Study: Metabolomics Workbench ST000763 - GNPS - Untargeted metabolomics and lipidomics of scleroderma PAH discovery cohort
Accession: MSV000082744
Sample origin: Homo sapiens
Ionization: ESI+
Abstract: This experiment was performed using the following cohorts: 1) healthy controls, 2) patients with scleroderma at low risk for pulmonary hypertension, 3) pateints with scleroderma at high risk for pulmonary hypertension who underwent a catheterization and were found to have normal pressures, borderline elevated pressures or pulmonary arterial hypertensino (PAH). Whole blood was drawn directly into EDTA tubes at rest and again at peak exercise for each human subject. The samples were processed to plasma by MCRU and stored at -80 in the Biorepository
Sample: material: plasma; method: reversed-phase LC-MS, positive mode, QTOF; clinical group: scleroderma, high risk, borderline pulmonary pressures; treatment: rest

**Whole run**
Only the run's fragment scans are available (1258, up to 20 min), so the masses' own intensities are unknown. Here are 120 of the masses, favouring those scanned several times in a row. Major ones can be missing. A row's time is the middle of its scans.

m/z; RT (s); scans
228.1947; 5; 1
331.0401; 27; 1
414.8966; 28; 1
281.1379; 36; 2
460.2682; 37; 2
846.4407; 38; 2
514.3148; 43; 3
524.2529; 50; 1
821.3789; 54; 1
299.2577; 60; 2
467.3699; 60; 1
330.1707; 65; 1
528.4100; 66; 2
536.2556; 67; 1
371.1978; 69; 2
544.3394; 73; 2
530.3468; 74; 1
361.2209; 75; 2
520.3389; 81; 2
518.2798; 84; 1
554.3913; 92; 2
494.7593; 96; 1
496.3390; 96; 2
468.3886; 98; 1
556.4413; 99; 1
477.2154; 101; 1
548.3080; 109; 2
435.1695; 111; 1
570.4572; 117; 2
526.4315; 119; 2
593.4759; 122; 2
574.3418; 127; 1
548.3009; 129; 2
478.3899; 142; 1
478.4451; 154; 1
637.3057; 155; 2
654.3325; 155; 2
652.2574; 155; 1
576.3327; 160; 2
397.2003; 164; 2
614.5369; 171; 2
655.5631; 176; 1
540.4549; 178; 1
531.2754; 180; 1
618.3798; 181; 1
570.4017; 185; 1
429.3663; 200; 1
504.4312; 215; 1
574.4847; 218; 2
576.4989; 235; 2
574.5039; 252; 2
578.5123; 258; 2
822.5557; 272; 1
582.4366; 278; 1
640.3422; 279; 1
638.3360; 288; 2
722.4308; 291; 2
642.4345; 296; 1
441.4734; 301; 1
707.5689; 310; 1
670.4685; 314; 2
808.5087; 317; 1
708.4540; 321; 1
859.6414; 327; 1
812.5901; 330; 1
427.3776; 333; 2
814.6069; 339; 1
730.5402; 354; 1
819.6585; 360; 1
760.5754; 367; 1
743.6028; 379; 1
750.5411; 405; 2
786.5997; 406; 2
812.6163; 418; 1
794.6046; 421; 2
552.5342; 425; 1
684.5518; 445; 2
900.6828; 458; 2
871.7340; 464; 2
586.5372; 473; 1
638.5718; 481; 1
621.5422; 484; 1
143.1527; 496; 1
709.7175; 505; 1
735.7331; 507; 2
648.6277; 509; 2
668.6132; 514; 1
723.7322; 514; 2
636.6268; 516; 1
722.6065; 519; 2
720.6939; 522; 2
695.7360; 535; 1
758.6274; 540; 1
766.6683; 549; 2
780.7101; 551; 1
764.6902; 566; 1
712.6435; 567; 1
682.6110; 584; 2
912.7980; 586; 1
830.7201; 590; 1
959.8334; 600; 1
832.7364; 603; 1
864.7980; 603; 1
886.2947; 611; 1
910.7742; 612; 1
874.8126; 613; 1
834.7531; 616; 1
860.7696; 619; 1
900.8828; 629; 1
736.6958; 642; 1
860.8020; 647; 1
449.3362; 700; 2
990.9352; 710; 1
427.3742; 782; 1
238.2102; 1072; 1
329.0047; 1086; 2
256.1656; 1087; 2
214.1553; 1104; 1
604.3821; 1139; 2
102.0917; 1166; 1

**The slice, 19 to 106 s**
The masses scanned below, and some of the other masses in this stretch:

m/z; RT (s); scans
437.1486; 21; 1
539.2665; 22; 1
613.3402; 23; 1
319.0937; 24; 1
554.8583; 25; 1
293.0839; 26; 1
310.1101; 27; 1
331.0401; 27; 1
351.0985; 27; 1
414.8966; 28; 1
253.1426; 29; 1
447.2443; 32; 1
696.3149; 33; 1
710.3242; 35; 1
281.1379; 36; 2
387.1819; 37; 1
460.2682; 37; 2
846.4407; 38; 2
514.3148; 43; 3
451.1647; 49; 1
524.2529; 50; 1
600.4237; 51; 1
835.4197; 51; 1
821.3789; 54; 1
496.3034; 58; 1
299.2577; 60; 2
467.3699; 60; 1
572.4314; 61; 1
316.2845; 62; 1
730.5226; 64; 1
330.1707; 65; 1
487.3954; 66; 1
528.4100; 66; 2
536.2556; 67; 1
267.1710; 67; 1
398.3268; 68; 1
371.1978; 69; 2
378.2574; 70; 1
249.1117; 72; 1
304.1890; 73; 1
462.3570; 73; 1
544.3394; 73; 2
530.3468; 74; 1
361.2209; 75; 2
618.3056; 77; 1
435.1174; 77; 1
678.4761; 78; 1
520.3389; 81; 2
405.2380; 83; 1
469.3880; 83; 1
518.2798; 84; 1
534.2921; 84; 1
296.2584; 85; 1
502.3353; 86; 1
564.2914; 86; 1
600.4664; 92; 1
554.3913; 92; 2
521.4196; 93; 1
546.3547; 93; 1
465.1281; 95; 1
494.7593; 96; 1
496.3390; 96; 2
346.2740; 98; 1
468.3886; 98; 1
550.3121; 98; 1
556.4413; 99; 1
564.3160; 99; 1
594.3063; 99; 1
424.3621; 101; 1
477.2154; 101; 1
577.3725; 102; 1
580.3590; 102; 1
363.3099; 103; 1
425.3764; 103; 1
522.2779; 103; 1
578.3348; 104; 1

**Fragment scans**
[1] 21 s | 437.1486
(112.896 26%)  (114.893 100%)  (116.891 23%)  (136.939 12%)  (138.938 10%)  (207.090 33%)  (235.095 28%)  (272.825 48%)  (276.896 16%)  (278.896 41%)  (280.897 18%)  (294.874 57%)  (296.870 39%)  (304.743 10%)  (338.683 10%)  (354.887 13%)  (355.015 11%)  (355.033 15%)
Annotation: Tentative composition C22H22ClN6O2+.

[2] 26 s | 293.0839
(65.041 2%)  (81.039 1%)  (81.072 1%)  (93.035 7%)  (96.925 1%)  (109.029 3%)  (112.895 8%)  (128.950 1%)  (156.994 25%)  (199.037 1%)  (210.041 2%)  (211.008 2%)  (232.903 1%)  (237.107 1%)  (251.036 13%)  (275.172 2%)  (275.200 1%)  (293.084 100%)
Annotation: Ion formula C15H17O4S+; adduct and structure open. Another ion of the same compound would help confirm this.
Annotated peaks:
293.084 C15H17O4S+ (precursor)
251.036 C12H11O4S+
156.994 C6H5O3S+
109.029 C6H5O2+

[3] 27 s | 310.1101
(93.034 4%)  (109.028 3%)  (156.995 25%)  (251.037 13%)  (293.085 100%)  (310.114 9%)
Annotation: Tentatively 4-((4-Isopropoxyphenyl)sulfonyl)phenol, CC(C)Oc1ccc(S(=O)(=O)c2ccc(O)cc2)cc1 (C15H16O4S, [M+NH4]+). Class: Benzene and substituted derivatives.
Annotated peaks:
310.114 C15H20NO4S+ (precursor)
293.085 C15H17O4S+
251.037 C12H11O4S+
156.995 C6H5O3S+
Candidates for C15H16O4S [M+NH4]+, with the chance of each:
4-((4-Isopropoxyphenyl)sulfonyl)phenol, CC(C)Oc1ccc(S(=O)(=O)c2ccc(O)cc2)cc1 (60%)
not listed (40%)

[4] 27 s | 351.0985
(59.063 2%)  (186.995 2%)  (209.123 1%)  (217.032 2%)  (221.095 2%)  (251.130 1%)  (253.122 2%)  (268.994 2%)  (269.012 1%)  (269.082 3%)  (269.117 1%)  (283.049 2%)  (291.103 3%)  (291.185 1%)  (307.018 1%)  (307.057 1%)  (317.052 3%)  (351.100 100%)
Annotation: Precursor loses H3PO4 to 253.122.

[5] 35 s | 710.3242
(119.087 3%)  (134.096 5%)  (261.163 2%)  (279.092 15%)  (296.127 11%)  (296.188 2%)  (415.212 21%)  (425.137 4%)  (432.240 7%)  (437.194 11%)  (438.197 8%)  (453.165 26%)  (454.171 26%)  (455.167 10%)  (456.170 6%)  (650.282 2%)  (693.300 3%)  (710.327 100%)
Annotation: Formula candidates: C37H48N3O11+, score 0.08. Precursor loses NH3 to 693.300.

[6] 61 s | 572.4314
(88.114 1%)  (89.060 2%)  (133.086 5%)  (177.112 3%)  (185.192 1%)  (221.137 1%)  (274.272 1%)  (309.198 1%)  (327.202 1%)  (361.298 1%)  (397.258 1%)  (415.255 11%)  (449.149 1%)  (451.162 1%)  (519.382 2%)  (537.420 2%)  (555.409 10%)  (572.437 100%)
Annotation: C28H62NO10+; most likely C28H58O10 as [M+NH4]+. No structure assigned. Class: Organooxygen compounds.
Annotated peaks:
572.437 C28H62NO10+ (precursor)
555.409 C28H59O10+
415.255 C18H39O10+
327.202 C14H31O8+
221.137 C10H21O5+
177.112 C8H17O4+
133.086 C6H13O3+
89.060 C4H9O2+
Candidates for C28H58O10 [M+NH4]+, with the chance of each:
CCCCCCCCCCOCCOCCOCCOCCOCCOCCOCCOCCOCCO (52%)
CC(C)CCCCCCCOCCOCCOCCOCCOCCOCCOCCOCCOCCO (6%)
not listed (42%)

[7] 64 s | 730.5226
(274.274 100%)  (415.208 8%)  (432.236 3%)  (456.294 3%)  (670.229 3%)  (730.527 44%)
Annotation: Formula candidates: C41H73NNaO8+, score 0.24.

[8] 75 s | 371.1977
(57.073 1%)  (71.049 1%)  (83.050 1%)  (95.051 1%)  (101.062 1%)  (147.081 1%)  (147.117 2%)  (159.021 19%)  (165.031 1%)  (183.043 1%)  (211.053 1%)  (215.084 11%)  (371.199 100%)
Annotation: Likely metal adduct ion.

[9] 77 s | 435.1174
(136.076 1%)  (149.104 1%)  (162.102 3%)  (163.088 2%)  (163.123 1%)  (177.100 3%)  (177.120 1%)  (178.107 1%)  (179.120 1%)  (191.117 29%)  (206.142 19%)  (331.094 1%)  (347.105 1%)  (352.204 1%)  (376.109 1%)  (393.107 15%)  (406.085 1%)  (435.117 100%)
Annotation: [M+H]+ of C18H19ClN6O5, probably CCN(CC)c1ccc(N=Nc2c(Cl)cc([N+](=O)[O-])cc2[N+](=O)[O-])c(NC(C)=O)c1. Class: Benzene and substituted derivatives.
Annotated peaks:
435.117 C18H20ClN6O5+ (precursor)
393.107 C16H18ClN6O4+
206.142 C12H18N2O+•
162.102 C9H12N3+
Candidates for C18H19ClN6O5 [M+H]+, with the chance of each:
CCN(CC)c1ccc(N=Nc2c(Cl)cc([N+](=O)[O-])cc2[N+](=O)[O-])c(NC(C)=O)c1 (76%)
not listed (24%)

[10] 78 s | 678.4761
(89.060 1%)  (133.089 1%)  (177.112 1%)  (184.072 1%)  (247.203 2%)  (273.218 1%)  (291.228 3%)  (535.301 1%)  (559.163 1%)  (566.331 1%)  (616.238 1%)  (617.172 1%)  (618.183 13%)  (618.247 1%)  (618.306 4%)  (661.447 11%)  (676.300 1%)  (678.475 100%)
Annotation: Tentative composition C35H68NO11+. A better scan would help confirm this.

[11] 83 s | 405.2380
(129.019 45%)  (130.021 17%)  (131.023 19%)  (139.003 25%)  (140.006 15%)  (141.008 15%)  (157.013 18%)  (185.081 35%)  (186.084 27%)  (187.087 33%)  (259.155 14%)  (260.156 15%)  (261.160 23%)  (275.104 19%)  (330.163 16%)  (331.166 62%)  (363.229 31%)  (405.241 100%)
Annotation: Precursor loses C2H2O to 363.229.

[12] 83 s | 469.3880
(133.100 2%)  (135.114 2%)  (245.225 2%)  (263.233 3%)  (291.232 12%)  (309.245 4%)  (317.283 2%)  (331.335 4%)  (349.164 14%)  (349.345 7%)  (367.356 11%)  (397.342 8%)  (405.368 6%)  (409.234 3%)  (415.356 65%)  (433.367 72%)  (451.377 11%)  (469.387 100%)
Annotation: C28H53O5+; most likely C28H52O5 as [M+H]+. No structure assigned.
Annotated peaks:
469.387 C28H53O5+ (precursor)
451.377 C28H51O4+
433.367 C28H49O3+
415.356 C28H47O2+
367.356 C24H47O2+
349.345 C24H45O+
331.335 C24H43+
309.245 C19H33O3+

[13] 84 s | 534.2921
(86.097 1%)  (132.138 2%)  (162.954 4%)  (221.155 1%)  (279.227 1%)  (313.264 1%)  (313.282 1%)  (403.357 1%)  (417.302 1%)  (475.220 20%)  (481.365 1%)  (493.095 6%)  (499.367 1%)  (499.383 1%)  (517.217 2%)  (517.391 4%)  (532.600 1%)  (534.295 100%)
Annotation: Likely the lipid LPC 16:0 (C24H50NO7P, [M+K]+). A better scan would help confirm this.
Annotated peaks:
534.295 C24H50KNO7P+ (precursor)
475.220 C21H41KO7P+
132.138 C7H18NO+
86.097 C5H12N+

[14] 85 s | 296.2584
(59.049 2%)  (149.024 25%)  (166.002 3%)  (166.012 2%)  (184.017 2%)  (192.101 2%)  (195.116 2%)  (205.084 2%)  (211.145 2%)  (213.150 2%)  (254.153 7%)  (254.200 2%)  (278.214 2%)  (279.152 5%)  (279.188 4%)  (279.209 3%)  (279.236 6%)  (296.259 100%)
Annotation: Ion formula C18H34NO2+; adduct and structure open. A better scan would help confirm this.

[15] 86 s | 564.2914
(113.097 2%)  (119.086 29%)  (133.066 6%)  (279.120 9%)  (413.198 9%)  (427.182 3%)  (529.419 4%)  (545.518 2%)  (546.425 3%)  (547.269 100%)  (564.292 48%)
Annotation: Tentative composition C33H42NO7+.
Annotated peaks:
564.292 C33H42NO7+ (precursor)
547.269 C33H39O7+
133.066 C9H9O+
119.086 C9H11+

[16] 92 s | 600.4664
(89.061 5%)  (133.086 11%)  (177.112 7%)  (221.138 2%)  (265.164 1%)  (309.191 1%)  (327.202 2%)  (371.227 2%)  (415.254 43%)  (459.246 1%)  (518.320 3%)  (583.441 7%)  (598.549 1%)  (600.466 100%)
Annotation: [M+NH4]+ of C30H62O10; a weak lead is Polidocanol, CCCCCCCCCCCCOCCOCCOCCOCCOCCOCCOCCOCCOCCO or something close to it. Class: Organooxygen compounds.
Annotated peaks:
600.466 C30H66NO10+ (precursor)
583.441 C30H63O10+
415.254 C18H39O10+
371.227 C16H35O9+
327.202 C14H31O8+
221.138 C10H21O5+
177.112 C8H17O4+
133.086 C6H13O3+

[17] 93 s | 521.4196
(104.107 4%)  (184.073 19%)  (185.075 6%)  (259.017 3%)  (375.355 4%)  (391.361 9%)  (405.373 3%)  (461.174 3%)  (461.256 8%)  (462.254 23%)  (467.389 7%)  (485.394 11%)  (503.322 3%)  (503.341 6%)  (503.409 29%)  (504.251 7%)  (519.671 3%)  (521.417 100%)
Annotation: Precursor loses H2O to 503.409, 3 H2O to 467.389. Fragments with one fitting formula: 104.107 C5H14NO+.

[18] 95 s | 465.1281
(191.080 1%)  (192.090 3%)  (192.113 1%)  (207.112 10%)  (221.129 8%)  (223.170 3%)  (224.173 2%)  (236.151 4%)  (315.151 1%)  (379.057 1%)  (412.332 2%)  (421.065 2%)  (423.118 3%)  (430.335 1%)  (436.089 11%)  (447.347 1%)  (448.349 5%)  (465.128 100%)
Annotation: C19H22ClN6O6+; most likely C19H21ClN6O6 as [M+H]+. No structure assigned. Class: Benzene and substituted derivatives.
Annotated peaks:
465.128 C19H22ClN6O6+ (precursor)
436.089 C17H17ClN6O6+•
423.118 C17H20ClN6O5+
421.065 C16H14ClN6O6+
379.057 C14H12ClN6O5+
315.151 C18H22ClN3+•
236.151 C11H18N5O+
192.113 C10H14N3O+
192.090 C7H15ClN3O+
Candidates for C19H21ClN6O6 [M+H]+, with the chance of each:
CCN(CC)c1cc(NC(C)=O)c(N=Nc2c(Cl)cc([N+](=O)[O-])cc2[N+](=O)[O-])cc1OC (43%)
CCN(CC)c1cc(NC(C)=O)c(N=Nc2cc(Cl)c([N+](=O)[O-])cc2[N+](=O)[O-])cc1OC (5%)
not listed (52%)

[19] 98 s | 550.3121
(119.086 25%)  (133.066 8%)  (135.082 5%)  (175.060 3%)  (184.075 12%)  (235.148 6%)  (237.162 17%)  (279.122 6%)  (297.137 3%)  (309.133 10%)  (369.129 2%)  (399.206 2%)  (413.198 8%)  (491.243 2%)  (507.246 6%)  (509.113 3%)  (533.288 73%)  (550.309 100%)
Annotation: Precursor loses NH3 to 533.288. Fragments with one fitting formula: 119.086 C9H11+.

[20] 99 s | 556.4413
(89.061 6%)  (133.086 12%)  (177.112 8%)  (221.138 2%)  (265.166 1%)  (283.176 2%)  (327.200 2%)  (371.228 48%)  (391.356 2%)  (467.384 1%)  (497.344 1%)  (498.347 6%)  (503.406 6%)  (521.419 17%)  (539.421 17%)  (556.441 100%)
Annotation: [M+NH4]+ of C28H58O9; a weak lead is Octaethylene glycol monododecyl ether, CCCCCCCCCCCCOCCOCCOCCOCCOCCOCCOCCOCCO or something close to it. Class: Organooxygen compounds.
Annotated peaks:
556.441 C28H62NO9+ (precursor)
371.228 C16H35O9+
327.200 C14H31O8+
221.138 C10H21O5+
177.112 C8H17O4+
133.086 C6H13O3+

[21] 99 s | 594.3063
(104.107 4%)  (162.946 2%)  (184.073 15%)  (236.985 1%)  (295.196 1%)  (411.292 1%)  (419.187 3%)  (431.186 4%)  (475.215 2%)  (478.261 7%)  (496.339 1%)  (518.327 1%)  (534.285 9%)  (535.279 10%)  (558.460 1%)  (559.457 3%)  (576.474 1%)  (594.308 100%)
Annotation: Precursor loses C2H4O2 to 534.285. Fragments with one fitting formula: 104.107 C5H14NO+.

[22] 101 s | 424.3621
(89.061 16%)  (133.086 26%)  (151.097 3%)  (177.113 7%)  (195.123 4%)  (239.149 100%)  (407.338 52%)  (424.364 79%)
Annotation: Likely Laureth-5, CCCCCCCCCCCCOCCOCCOCCOCCOCCO or a close isomer (C22H46O6, [M+NH4]+). Class: Organooxygen compounds.
Annotated peaks:
424.364 C22H50NO6+ (precursor)
407.338 C22H47O6+
239.149 C10H23O6+

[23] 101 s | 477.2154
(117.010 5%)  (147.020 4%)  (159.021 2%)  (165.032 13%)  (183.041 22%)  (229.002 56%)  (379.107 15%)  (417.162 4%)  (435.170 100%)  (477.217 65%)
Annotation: Tentative composition C22H39O7P2+. Class: Benzene and substituted derivatives.
Annotated peaks:
477.217 C22H39O7P2+ (precursor)
435.170 C19H33O7P2+
379.107 C15H25O7P2+
229.002 C5H11O6P2+
165.032 C5H10O4P+
147.020 C5H8O3P+

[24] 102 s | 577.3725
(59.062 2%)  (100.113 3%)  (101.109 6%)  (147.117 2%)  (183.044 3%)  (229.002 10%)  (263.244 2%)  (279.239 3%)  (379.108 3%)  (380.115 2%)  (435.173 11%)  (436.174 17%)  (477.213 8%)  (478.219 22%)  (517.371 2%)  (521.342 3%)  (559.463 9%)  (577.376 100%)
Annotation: Elutes with scan 20, and the two masses fit one molecule, C28H58O9, as [M+NH4]+ there and [M+K]+ here. Without that clue: Fragments with one fitting formula: 147.117 C11H15+, 100.113 C6H14N+.

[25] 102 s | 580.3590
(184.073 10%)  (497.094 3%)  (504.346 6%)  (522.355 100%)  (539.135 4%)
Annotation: Tentative composition C28H55NO9P+.
Annotated peaks:
522.355 C26H53NO7P+
504.346 C26H51NO6P+
184.073 C5H15NO4P+

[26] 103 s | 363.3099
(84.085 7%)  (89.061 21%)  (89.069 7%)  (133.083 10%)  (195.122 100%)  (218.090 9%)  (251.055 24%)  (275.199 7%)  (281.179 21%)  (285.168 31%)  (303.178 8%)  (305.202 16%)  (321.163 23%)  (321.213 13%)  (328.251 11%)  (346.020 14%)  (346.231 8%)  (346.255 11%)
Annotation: [M+H]+ of C20H42O5; a weak lead is 3,6,9,12-Tetraoxatetracosan-1-ol, CCCCCCCCCCCCOCCOCCOCCOCCO or something close to it.

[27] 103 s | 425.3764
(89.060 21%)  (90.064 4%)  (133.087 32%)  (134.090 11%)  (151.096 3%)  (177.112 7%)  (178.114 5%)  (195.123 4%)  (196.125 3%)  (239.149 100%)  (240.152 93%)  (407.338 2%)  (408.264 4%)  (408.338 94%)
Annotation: Fragments with one fitting formula: 133.087 C6H13O3+, 89.060 C4H9O2+.

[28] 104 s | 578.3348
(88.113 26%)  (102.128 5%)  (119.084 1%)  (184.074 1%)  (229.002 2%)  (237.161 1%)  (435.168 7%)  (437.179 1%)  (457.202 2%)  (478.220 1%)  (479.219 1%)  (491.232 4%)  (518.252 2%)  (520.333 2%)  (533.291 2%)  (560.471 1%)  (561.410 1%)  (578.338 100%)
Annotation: Fragments with one fitting formula: 102.128 C6H16N+, 88.113 C5H14N+.

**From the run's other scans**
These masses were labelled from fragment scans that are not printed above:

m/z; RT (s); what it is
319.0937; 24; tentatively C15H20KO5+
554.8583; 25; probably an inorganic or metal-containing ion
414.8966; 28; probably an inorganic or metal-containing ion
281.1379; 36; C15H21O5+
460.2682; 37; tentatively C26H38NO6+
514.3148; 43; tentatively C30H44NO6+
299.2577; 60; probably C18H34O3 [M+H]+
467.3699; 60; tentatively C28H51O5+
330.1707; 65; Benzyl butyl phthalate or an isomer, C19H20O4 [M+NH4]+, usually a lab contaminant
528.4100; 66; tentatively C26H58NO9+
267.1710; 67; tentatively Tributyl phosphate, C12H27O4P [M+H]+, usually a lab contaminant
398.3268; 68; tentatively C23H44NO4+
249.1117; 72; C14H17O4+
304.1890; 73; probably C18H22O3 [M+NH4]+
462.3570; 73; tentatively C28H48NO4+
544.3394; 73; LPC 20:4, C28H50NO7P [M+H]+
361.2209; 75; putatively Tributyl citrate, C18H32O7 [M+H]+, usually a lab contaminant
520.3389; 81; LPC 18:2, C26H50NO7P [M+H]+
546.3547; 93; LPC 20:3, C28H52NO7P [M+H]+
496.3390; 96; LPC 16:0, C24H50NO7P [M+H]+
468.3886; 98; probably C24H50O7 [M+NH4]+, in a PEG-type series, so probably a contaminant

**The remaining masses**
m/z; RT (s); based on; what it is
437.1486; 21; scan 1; tentatively C22H22ClN6O2+
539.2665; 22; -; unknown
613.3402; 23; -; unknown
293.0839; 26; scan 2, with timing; probably [M+H]+ of the molecule that gives 310.1101 (tentatively 4-((4-Isopropoxyphenyl)sulfonyl)phenol), usually a lab contaminant
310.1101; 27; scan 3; tentatively 4-((4-Isopropoxyphenyl)sulfonyl)phenol, C15H16O4S [M+NH4]+, usually a lab contaminant
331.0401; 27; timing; probably [M+K]+ of the molecule that gives 310.1101 (tentatively 4-((4-Isopropoxyphenyl)sulfonyl)phenol), usually a lab contaminant
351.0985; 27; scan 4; unknown
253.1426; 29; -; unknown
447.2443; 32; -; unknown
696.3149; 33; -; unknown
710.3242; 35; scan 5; unknown
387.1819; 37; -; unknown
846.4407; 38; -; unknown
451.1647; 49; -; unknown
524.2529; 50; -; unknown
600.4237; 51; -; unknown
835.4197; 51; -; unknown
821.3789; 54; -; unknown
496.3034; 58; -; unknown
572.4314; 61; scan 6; probably C28H58O10 [M+NH4]+
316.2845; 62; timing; probably [M+NH4]+ of the molecule that gives 299.2577 (C18H34O3)
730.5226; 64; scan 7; unknown
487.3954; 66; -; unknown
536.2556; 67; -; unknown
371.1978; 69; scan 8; probably a metal adduct ion
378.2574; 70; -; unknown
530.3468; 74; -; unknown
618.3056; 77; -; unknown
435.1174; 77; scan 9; likely CCN(CC)c1ccc(N=Nc2c(Cl)cc([N+](=O)[O-])cc2[N+](=O)[O-])c(NC(C)=O)c1, C18H19ClN6O5 [M+H]+, usually a lab contaminant
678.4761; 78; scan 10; tentatively C35H68NO11+
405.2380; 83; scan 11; unknown
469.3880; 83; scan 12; probably C28H52O5 [M+H]+
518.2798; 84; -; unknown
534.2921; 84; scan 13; likely LPC 16:0, C24H50NO7P [M+K]+
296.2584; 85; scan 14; probably C18H34NO2+
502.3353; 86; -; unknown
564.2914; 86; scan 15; tentatively C33H42NO7+
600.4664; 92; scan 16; tentatively Polidocanol or an isomer, C30H62O10 [M+NH4]+, usually a lab contaminant
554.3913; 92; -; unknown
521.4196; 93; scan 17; unknown
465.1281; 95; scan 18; probably C19H21ClN6O6 [M+H]+
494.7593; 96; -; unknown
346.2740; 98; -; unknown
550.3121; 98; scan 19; unknown
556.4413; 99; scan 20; tentatively Octaethylene glycol monododecyl ether or an isomer, C28H58O9 [M+NH4]+, usually a lab contaminant
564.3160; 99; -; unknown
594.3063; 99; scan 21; unknown
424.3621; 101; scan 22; likely Laureth-5 or an isomer, C22H46O6 [M+NH4]+, usually a lab contaminant
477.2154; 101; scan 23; tentatively C22H39O7P2+
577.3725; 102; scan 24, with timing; probably [M+K]+ of the molecule that gives 556.4413 (tentatively Octaethylene glycol monododecyl ether or an isomer), usually a lab contaminant
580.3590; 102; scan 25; tentatively C28H55NO9P+
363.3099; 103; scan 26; tentatively 3,6,9,12-Tetraoxatetracosan-1-ol or an isomer, C20H42O5 [M+H]+, usually a lab contaminant
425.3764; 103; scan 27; unknown
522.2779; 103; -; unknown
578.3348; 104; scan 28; unknown

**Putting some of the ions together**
- At 27 s, 3 masses probably come from one molecule, tentatively 4-((4-Isopropoxyphenyl)sulfonyl)phenol (C15H16O4S), usually a lab contaminant: 310.1101 [M+NH4]+, 293.0839 [M+H]+ and 331.0401 [M+K]+.
- At 60 s, 2 masses probably come from one molecule, C18H34O3: 299.2577 [M+H]+ and 316.2845 [M+NH4]+.
- At 99 s, 2 masses probably come from one molecule, tentatively Octaethylene glycol monododecyl ether or an isomer (C28H58O9), usually a lab contaminant: 556.4413 [M+NH4]+ and 577.3725 [M+K]+.